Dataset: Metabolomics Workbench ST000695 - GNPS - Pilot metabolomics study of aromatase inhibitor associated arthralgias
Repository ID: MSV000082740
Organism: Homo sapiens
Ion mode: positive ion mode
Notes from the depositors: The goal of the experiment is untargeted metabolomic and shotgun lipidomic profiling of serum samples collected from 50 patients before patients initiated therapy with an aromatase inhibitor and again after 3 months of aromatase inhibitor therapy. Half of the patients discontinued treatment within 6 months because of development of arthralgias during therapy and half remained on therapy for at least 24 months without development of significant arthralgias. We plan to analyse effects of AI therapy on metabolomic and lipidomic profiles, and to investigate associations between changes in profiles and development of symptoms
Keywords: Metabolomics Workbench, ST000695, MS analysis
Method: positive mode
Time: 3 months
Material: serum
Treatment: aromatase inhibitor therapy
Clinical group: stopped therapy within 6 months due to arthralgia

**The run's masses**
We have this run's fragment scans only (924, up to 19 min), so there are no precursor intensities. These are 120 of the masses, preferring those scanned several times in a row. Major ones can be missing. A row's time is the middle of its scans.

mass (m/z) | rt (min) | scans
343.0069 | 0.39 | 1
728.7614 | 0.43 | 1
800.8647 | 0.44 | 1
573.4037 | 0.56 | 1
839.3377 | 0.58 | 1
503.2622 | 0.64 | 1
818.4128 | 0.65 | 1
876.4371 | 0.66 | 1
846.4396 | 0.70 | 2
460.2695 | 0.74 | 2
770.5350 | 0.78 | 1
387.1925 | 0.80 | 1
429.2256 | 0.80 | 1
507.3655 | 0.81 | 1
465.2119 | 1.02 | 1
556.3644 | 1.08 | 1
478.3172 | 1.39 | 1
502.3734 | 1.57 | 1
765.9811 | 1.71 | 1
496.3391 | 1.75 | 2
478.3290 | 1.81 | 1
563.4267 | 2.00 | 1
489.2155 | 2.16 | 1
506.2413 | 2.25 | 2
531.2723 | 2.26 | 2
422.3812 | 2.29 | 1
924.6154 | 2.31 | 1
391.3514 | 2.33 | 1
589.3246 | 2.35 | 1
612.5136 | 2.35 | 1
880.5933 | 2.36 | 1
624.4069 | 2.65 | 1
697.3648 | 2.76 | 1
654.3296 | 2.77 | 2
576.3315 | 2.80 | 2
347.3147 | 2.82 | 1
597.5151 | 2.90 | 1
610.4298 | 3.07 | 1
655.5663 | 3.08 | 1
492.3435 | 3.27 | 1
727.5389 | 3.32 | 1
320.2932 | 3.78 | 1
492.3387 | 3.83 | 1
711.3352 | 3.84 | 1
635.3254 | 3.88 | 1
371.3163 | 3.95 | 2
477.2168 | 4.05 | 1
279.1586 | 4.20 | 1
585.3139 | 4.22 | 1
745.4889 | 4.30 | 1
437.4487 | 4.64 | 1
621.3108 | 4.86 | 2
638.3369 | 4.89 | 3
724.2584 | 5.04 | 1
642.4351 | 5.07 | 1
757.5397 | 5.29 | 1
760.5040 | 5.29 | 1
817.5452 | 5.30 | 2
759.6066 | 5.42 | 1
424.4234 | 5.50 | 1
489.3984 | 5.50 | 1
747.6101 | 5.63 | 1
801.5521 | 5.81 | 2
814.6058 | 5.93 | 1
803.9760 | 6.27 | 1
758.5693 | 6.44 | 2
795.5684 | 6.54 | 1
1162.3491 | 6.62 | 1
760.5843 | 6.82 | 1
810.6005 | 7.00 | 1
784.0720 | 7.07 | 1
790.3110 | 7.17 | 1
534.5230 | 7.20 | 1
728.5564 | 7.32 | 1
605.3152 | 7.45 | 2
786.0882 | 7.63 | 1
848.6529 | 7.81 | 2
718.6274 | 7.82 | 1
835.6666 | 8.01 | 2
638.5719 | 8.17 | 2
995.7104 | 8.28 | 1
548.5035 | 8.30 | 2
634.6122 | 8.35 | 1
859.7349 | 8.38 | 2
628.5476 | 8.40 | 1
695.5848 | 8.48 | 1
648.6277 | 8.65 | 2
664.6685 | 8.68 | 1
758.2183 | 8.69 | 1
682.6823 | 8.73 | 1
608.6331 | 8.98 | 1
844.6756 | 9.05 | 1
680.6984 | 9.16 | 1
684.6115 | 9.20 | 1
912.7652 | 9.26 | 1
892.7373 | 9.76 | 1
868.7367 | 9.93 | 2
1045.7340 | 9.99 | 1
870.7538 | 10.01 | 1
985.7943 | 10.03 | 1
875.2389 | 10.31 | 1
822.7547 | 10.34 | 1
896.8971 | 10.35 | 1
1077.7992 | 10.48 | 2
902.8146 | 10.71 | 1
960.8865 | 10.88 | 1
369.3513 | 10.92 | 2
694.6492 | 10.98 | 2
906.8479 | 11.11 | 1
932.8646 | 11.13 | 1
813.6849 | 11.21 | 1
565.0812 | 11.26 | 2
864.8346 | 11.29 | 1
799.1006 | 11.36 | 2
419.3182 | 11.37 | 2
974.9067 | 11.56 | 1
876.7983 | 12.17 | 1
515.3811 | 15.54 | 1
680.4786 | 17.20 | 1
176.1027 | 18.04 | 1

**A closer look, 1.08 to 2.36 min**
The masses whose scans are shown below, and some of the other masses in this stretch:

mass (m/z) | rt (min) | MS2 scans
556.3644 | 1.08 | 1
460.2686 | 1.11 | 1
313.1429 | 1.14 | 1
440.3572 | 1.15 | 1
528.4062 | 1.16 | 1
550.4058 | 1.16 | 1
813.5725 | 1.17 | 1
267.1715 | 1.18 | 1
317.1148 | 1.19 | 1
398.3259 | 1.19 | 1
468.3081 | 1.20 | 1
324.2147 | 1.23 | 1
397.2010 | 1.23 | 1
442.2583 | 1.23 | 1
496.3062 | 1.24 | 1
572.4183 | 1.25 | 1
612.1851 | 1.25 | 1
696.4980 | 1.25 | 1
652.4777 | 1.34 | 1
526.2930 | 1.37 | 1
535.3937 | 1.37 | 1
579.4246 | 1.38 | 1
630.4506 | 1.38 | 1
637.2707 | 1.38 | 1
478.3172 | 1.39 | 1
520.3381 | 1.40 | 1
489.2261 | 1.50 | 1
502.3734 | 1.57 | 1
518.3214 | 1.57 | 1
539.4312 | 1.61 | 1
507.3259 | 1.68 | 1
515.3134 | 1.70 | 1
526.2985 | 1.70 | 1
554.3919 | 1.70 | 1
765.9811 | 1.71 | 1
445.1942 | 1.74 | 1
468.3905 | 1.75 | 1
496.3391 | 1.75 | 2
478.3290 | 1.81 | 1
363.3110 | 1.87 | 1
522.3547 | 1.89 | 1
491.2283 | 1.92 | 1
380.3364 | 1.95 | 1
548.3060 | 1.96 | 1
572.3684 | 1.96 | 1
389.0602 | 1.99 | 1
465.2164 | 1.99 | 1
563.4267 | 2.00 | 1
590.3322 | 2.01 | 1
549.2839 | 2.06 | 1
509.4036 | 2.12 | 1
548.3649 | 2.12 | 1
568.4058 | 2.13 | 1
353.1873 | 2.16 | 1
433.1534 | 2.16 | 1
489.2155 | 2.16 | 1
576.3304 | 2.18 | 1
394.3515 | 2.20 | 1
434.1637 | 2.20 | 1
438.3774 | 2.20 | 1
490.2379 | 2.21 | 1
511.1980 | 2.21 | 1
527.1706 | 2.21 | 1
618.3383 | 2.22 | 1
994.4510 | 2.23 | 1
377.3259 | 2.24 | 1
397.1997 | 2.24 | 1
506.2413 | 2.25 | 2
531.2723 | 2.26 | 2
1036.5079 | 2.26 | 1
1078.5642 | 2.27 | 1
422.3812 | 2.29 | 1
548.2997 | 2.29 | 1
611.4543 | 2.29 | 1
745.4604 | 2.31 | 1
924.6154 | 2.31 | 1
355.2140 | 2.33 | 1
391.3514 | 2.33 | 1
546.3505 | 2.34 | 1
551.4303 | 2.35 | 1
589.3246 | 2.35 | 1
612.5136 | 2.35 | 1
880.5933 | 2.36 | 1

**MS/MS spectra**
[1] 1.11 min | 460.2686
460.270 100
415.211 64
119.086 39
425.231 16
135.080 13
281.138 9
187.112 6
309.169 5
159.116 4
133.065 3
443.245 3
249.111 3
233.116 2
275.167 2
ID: Ion C26H38NO6+, likely [M+NH4]+ of C26H34O6; structure open.
Assigned peaks:
119.086: C9H11+
133.065: C9H9O+
135.080: C9H11O+
187.112: C13H15O+
249.111: C14H17O4+
281.138: C15H21O5+
309.169: C17H25O5+
415.211: C24H31O6+
425.231: C26H33O5+
443.245: C26H35O6+
460.270: precursor

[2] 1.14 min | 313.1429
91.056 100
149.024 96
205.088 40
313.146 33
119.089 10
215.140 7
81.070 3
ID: Tentatively Benzyl butyl phthalate, CCCCOC(=O)c1ccccc1C(=O)OCc1ccccc1 or a related isomer (C19H20O4, [M+H]+). Class: Benzene and substituted derivatives.
Assigned peaks:
149.024: C8H5O3+
205.088: C12H13O3+
313.146: precursor

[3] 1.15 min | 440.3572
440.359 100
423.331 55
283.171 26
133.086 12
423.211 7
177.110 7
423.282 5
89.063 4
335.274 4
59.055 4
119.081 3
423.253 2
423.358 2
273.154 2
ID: Ion C22H50NO7+, likely [M+NH4]+ of C22H46O7; structure open. Class: Organooxygen compounds. A better scan would help confirm this.
Assigned peaks:
133.086: C6H13O3+
423.331: C22H47O7+
440.359: precursor
Possible structures for C22H46O7 [M+NH4]+ (probability):
CCCCCCCCCCOCCOCCOCCOCCOCCOCCO (39%)
CC(C)CCCCCCCOCCOCCOCCOCCOCCOCCO (4%)
CCC(C)CCCCCCOCCOCCOCCOCCOCCOCCO (in silico) (3%)
not listed (54%)

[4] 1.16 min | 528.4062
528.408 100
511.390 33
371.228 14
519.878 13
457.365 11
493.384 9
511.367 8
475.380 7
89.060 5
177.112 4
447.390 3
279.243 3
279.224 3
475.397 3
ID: Best ion formula, uncertain: C26H58NO9+. A better scan would help confirm this.

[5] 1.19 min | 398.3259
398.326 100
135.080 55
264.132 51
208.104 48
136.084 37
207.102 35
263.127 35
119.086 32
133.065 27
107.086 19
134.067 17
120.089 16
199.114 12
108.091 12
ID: Best ion formula, uncertain: C23H44NO4+.

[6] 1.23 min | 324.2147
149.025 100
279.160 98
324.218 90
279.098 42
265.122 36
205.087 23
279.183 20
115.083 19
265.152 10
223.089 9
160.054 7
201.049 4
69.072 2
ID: Ion formula C18H30NO4+; adduct and structure open.

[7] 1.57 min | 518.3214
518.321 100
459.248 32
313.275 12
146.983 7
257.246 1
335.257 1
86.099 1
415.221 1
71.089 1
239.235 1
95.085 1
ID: Tentatively the lipid LPC 16:0 (C24H50NO7P, [M+Na]+).
Assigned peaks:
313.275: C19H37O3+
459.248: C21H41NaO7P+
518.321: precursor

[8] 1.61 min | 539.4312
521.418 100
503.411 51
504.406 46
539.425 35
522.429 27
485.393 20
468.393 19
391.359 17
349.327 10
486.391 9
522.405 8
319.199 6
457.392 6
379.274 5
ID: Best ion formula, uncertain: C32H59O6+.
Assigned peaks:
391.359: C26H47O2+
457.392: C27H53O5+
503.411: C32H55O4+
521.418: C32H57O5+
539.425: precursor
Possible structures for C32H58O6 [M+H]+ (probability):
13,20-dioxodotriacontanedioic acid, O=C(O)CCCCCCCCCCCC(=O)CCCCCCC(=O)CCCCCCCCCCCC(=O)O (10%)
not listed (90%)

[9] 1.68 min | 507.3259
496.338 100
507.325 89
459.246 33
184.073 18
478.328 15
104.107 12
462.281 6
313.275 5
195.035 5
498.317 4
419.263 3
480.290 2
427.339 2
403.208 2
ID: Best ion formula, uncertain: C27H48NaO7+. This ion alone may not settle the call. Some main peaks are unassigned, so the spectrum may be mixed.

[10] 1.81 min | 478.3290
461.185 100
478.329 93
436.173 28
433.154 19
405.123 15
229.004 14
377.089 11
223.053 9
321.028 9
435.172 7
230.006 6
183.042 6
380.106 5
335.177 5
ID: Ion formula C24H49NO6P+; adduct and structure open. This ion alone may not settle the call. Some main peaks are unassigned, so the spectrum may be mixed.

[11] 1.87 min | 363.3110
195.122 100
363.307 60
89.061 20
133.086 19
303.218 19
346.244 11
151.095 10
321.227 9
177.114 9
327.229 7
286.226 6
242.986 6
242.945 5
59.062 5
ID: Tentatively 3,6,9,12-Tetraoxatetracosan-1-ol, CCCCCCCCCCCCOCCOCCOCCOCCO or a related isomer (C20H42O5, [M+H]+). Class: Organooxygen compounds. A better scan would help confirm this.
Assigned peaks:
195.122: C8H19O5+
363.307: precursor
Possible structures for C20H42O5 [M+H]+ (probability):
3,6,9,12-Tetraoxatetracosan-1-ol, CCCCCCCCCCCCOCCOCCOCCOCCO (34%)
2-[2-[2-[2-(2-methylundecoxy)ethoxy]ethoxy]ethoxy]ethanol, CCCCCCCCCC(C)COCCOCCOCCOCCO (4%)
2-[2-[2-[2-(3-methylundecoxy)ethoxy]ethoxy]ethoxy]ethanol, CCCCCCCCC(C)CCOCCOCCOCCOCCO (4%)
not listed (58%)

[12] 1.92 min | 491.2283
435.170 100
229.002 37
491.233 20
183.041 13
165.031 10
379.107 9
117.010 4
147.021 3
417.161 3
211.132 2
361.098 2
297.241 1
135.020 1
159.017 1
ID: Best ion formula, uncertain: C23H41O7P2+. Class: Benzene and substituted derivatives.
Assigned peaks:
165.031: C5H10O4P+
229.002: C5H11O6P2+
379.107: C15H25O7P2+
435.170: C19H33O7P2+
491.233: precursor

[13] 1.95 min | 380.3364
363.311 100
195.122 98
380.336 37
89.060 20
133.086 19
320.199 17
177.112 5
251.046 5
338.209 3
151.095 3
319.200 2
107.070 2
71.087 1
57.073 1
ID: Appears at about the same time as scan 11, and the two masses fit one molecule, C20H42O5, as [M+H]+ there and [M+NH4]+ here. [M+NH4]+ of C20H42O5; probably 3,6,9,12-Tetraoxatetracosan-1-ol, CCCCCCCCCCCCOCCOCCOCCOCCO or a near isomer. Class: Organooxygen compounds.
Assigned peaks:
195.122: C8H19O5+
363.311: C20H43O5+
380.336: precursor

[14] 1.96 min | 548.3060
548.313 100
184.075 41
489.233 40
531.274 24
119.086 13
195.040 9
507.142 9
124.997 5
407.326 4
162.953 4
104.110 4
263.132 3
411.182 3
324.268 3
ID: Mass differences fit C3H9N to 489.233. Low-mass fragments fit 119.086 C9H11+.

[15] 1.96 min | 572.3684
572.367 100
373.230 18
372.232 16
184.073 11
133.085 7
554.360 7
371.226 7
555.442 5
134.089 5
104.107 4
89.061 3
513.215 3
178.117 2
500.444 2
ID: Ion C30H55NO7P+, likely [M+H]+ of C30H54NO7P; structure open. A better scan would help confirm this.
Assigned peaks:
104.107: C5H14NO+
184.073: C5H15NO4P+
372.232: C19H35NO4P+
554.360: C30H53NO6P+
572.367: precursor

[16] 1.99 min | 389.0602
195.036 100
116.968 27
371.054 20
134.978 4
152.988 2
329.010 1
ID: The ion at 195.036 would be the monomer if this is a proton-bound dimer.

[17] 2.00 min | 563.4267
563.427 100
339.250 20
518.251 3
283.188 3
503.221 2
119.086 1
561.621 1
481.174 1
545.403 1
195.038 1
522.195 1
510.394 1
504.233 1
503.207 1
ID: Best ion formula, uncertain: C32H60NaO6+. This ion alone may not settle the call.
Assigned peaks:
119.086: C9H11+
283.188: C14H28NaO4+
339.250: C18H36NaO4+
563.427: precursor

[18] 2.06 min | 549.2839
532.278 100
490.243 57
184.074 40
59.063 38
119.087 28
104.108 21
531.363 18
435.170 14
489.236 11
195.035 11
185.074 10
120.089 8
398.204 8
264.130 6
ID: Low-mass fragments fit 119.087 C9H11+, 104.108 C5H14NO+.

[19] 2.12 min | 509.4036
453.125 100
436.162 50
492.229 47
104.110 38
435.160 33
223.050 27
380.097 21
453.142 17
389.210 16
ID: Ion formula C27H57O8+; adduct and structure open. This ion alone may not settle the call.

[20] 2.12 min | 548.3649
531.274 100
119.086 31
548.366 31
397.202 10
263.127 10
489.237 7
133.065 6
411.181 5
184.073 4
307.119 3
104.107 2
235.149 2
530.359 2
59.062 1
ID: Ion formula C28H55NO7P+; adduct and structure open.

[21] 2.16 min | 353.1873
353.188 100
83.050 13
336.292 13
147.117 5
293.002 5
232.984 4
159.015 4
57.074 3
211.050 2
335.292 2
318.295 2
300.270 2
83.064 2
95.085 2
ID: Low-mass fragments fit 147.117 C11H15+, 83.050 C5H7O+.

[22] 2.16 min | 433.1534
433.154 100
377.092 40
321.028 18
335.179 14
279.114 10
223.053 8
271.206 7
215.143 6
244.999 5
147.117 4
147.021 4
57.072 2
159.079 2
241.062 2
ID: Mass differences fit C4H8 to 377.092, H3PO4 to 335.179. Low-mass fragments fit 147.117 C11H15+.

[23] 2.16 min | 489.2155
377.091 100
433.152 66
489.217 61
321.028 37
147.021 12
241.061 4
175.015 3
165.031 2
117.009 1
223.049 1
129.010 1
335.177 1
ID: Best ion formula, uncertain: C23H39O7P2+. This ion alone may not settle the call.
Assigned peaks:
147.021: C5H8O3P+
241.061: C11H14O4P+
321.028: C11H15O7P2+
377.091: C15H23O7P2+
433.152: C19H31O7P2+
489.217: precursor

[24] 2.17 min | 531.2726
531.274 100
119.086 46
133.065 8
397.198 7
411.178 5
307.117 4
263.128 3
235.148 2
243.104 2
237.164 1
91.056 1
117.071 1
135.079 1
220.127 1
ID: Best ion formula, uncertain: C33H39O6+. This ion alone may not settle the call.
Assigned peaks:
119.086: C9H11+
133.065: C9H9O+
235.148: C18H19+
263.128: C15H19O4+
307.117: C16H19O6+
411.178: C24H27O6+
531.274: precursor

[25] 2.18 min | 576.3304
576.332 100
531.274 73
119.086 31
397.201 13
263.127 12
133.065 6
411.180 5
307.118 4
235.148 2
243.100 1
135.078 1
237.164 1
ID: Candidate ion formulas, none certain: C28H51NO9P+ 0.18; C35H46NO6+ 0.16. Mass differences fit C2H7N to 531.274. Low-mass fragments fit 119.086 C9H11+.

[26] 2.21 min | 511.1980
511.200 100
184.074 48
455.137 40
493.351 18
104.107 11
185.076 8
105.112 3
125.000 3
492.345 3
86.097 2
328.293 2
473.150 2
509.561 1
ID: Mass differences fit C4H8 to 455.137. Low-mass fragments fit 104.107 C5H14NO+, 86.097 C5H12N+.

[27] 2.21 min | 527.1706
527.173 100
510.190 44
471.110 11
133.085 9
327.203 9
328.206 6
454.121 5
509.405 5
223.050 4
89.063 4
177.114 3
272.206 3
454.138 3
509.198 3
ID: Best ion formula, uncertain: C23H38KO7P2+. This ion alone may not settle the call.

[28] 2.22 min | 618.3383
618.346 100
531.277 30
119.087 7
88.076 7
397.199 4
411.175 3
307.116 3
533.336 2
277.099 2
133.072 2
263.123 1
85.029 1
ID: Low-mass fragments fit 119.087 C9H11+, 88.076 C4H10NO+.

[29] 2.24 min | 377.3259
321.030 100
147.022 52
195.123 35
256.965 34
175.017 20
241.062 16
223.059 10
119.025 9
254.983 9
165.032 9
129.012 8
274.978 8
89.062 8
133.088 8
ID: Best ion formula, uncertain: C21H45O5+.

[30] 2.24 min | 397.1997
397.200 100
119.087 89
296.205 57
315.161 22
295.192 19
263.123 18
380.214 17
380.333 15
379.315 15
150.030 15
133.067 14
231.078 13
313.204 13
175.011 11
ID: Low-mass fragments fit 119.087 C9H11+.

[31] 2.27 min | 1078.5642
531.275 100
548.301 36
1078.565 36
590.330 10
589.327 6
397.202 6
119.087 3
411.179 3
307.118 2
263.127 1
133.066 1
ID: Best ion formula, uncertain: C66H80NO12+. This ion alone may not settle the call. Some main peaks are unassigned, so the spectrum may be mixed.

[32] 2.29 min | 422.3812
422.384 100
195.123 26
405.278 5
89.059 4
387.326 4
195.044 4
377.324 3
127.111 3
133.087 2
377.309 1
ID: Tentatively 2-[2-[2-(2-pentadecoxyethoxy)ethoxy]ethoxy]ethanol, CCCCCCCCCCCCCCCOCCOCCOCCOCCO or a related isomer (C23H48O5, [M+NH4]+). A better scan would help confirm this.
Assigned peaks:
127.111: C8H15O+
195.123: C8H19O5+
377.324: C21H45O5+
422.384: precursor

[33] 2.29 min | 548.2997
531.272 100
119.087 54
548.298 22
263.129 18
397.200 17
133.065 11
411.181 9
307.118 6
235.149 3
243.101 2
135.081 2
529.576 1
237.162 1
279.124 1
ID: Ion C33H42NO6+, likely [M+NH4]+ of C33H38O6; structure open.
Assigned peaks:
119.087: C9H11+
133.065: C9H9O+
263.129: C15H19O4+
307.118: C16H19O6+
397.200: C24H29O5+
411.181: C24H27O6+
531.272: C33H39O6+
548.298: precursor

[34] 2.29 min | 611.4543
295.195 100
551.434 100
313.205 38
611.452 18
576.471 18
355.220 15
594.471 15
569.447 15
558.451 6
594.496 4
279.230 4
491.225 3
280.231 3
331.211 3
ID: Mass differences fit C2H2O to 569.447, C2H4O2 to 551.434.

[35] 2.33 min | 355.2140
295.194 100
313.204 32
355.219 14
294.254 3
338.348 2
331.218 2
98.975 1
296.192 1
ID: Mass differences fit C2H2O to 313.204, C2H4O2 to 295.194.

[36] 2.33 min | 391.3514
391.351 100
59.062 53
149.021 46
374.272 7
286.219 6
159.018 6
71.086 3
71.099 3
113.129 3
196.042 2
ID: Best ion formula, uncertain: C21H47N2O4+. This ion alone may not settle the call.

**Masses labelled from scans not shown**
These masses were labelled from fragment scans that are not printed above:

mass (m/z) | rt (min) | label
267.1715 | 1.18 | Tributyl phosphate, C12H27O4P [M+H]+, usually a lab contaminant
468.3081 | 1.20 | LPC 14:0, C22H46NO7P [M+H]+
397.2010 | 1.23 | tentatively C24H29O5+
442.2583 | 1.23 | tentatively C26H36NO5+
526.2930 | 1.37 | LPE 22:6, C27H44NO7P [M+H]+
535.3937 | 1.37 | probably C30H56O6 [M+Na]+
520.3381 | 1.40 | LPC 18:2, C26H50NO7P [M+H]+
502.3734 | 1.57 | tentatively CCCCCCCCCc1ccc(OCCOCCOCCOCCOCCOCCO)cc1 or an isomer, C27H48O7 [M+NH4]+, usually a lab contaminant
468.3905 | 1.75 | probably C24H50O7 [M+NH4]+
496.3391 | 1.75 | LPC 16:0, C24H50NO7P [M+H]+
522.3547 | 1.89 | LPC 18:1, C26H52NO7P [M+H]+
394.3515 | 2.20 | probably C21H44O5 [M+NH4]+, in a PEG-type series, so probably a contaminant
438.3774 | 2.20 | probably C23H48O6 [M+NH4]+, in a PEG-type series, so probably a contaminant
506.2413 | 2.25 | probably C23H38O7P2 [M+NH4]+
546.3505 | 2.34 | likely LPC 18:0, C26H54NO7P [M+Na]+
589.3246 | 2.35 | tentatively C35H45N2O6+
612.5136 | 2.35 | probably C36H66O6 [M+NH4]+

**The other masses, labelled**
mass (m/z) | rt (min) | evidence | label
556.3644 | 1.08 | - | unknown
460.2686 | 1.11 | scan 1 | probably C26H34O6 [M+NH4]+
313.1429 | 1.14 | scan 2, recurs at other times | tentatively Benzyl butyl phthalate or an isomer, C19H20O4 [M+H]+, usually a lab contaminant (perhaps background, or a peak's tail)
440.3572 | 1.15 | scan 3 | probably C22H46O7 [M+NH4]+
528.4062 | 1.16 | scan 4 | tentatively C26H58NO9+
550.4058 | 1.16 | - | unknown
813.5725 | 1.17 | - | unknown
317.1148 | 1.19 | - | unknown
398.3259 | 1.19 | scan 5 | tentatively C23H44NO4+
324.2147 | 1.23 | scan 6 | probably C18H30NO4+
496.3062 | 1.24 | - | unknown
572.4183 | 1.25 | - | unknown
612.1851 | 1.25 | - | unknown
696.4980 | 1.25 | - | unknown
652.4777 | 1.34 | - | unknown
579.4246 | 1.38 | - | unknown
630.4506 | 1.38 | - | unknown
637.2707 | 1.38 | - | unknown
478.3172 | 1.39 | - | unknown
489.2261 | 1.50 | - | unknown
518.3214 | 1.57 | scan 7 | tentatively LPC 16:0, C24H50NO7P [M+Na]+
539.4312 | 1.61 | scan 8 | tentatively C32H59O6+
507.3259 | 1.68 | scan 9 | tentatively C27H48NaO7+ (the spectrum may be mixed)
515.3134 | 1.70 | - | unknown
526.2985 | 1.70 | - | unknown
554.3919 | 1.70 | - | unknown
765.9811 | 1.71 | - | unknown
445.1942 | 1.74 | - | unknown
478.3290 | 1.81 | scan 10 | probably C24H49NO6P+ (the spectrum may be mixed)
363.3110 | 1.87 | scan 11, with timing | probably [M+H]+ of the molecule that gives 380.3364 (likely 3,6,9,12-Tetraoxatetracosan-1-ol or an isomer), usually a lab contaminant
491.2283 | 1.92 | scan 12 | tentatively C23H41O7P2+
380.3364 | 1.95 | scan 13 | likely 3,6,9,12-Tetraoxatetracosan-1-ol or an isomer, C20H42O5 [M+NH4]+, usually a lab contaminant
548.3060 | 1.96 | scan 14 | unknown
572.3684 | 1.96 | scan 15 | probably C30H54NO7P [M+H]+
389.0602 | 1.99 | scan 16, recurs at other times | unknown (perhaps background, or a peak's tail)
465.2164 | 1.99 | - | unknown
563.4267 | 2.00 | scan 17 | tentatively C32H60NaO6+
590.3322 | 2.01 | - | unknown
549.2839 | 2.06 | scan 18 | unknown
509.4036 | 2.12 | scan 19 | probably C27H57O8+
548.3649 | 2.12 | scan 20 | probably C28H55NO7P+
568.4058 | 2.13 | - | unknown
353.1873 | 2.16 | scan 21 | unknown
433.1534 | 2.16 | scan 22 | unknown
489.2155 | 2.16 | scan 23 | tentatively C23H39O7P2+
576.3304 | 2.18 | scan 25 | unknown
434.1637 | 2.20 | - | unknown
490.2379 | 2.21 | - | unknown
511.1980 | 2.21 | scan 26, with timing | probably [M+Na]+ of the molecule that gives 506.2413 (C23H38O7P2)
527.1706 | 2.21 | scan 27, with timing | probably [M+K]+ of the molecule that gives 506.2413 (C23H38O7P2)
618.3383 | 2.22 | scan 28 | unknown
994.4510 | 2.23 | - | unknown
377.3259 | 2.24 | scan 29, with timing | probably [M+H]+ of the molecule that gives 394.3515 (C21H44O5), in a PEG-type series, so probably a contaminant
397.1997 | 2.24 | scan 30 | unknown
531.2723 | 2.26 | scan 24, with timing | probably [M+H]+ of the molecule that gives 548.2997 (C33H38O6)
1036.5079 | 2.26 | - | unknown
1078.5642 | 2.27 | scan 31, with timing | probably [2M+NH4]+ of the molecule that gives 548.2997 (C33H38O6)
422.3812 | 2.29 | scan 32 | tentatively 2-[2-[2-(2-pentadecoxyethoxy)ethoxy]ethoxy]ethanol or an isomer, C23H48O5 [M+NH4]+, usually a lab contaminant
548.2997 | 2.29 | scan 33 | probably C33H38O6 [M+NH4]+
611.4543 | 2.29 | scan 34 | unknown
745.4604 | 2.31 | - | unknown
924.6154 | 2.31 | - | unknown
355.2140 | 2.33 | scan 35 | unknown
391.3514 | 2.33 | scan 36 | tentatively C21H47N2O4+
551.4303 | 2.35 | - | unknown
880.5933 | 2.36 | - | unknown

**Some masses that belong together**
- At 1.95 min, 2 masses probably come from one molecule, likely 3,6,9,12-Tetraoxatetracosan-1-ol or an isomer (C20H42O5), usually a lab contaminant: 380.3364 [M+NH4]+ and 363.3110 [M+H]+.
- At 2.20 min, 2 masses probably come from one molecule, C21H44O5, in a PEG-type series, so probably a contaminant: 394.3515 [M+NH4]+ and 377.3259 [M+H]+.
- At 2.25 min, 3 masses probably come from one molecule, C23H38O7P2: 506.2413 [M+NH4]+, 511.1980 [M+Na]+ and 527.1706 [M+K]+.
- At 2.29 min, 3 masses probably come from one molecule, C33H38O6: 548.2997 [M+NH4]+, 531.2723 [M+H]+ and 1078.5642 [2M+NH4]+.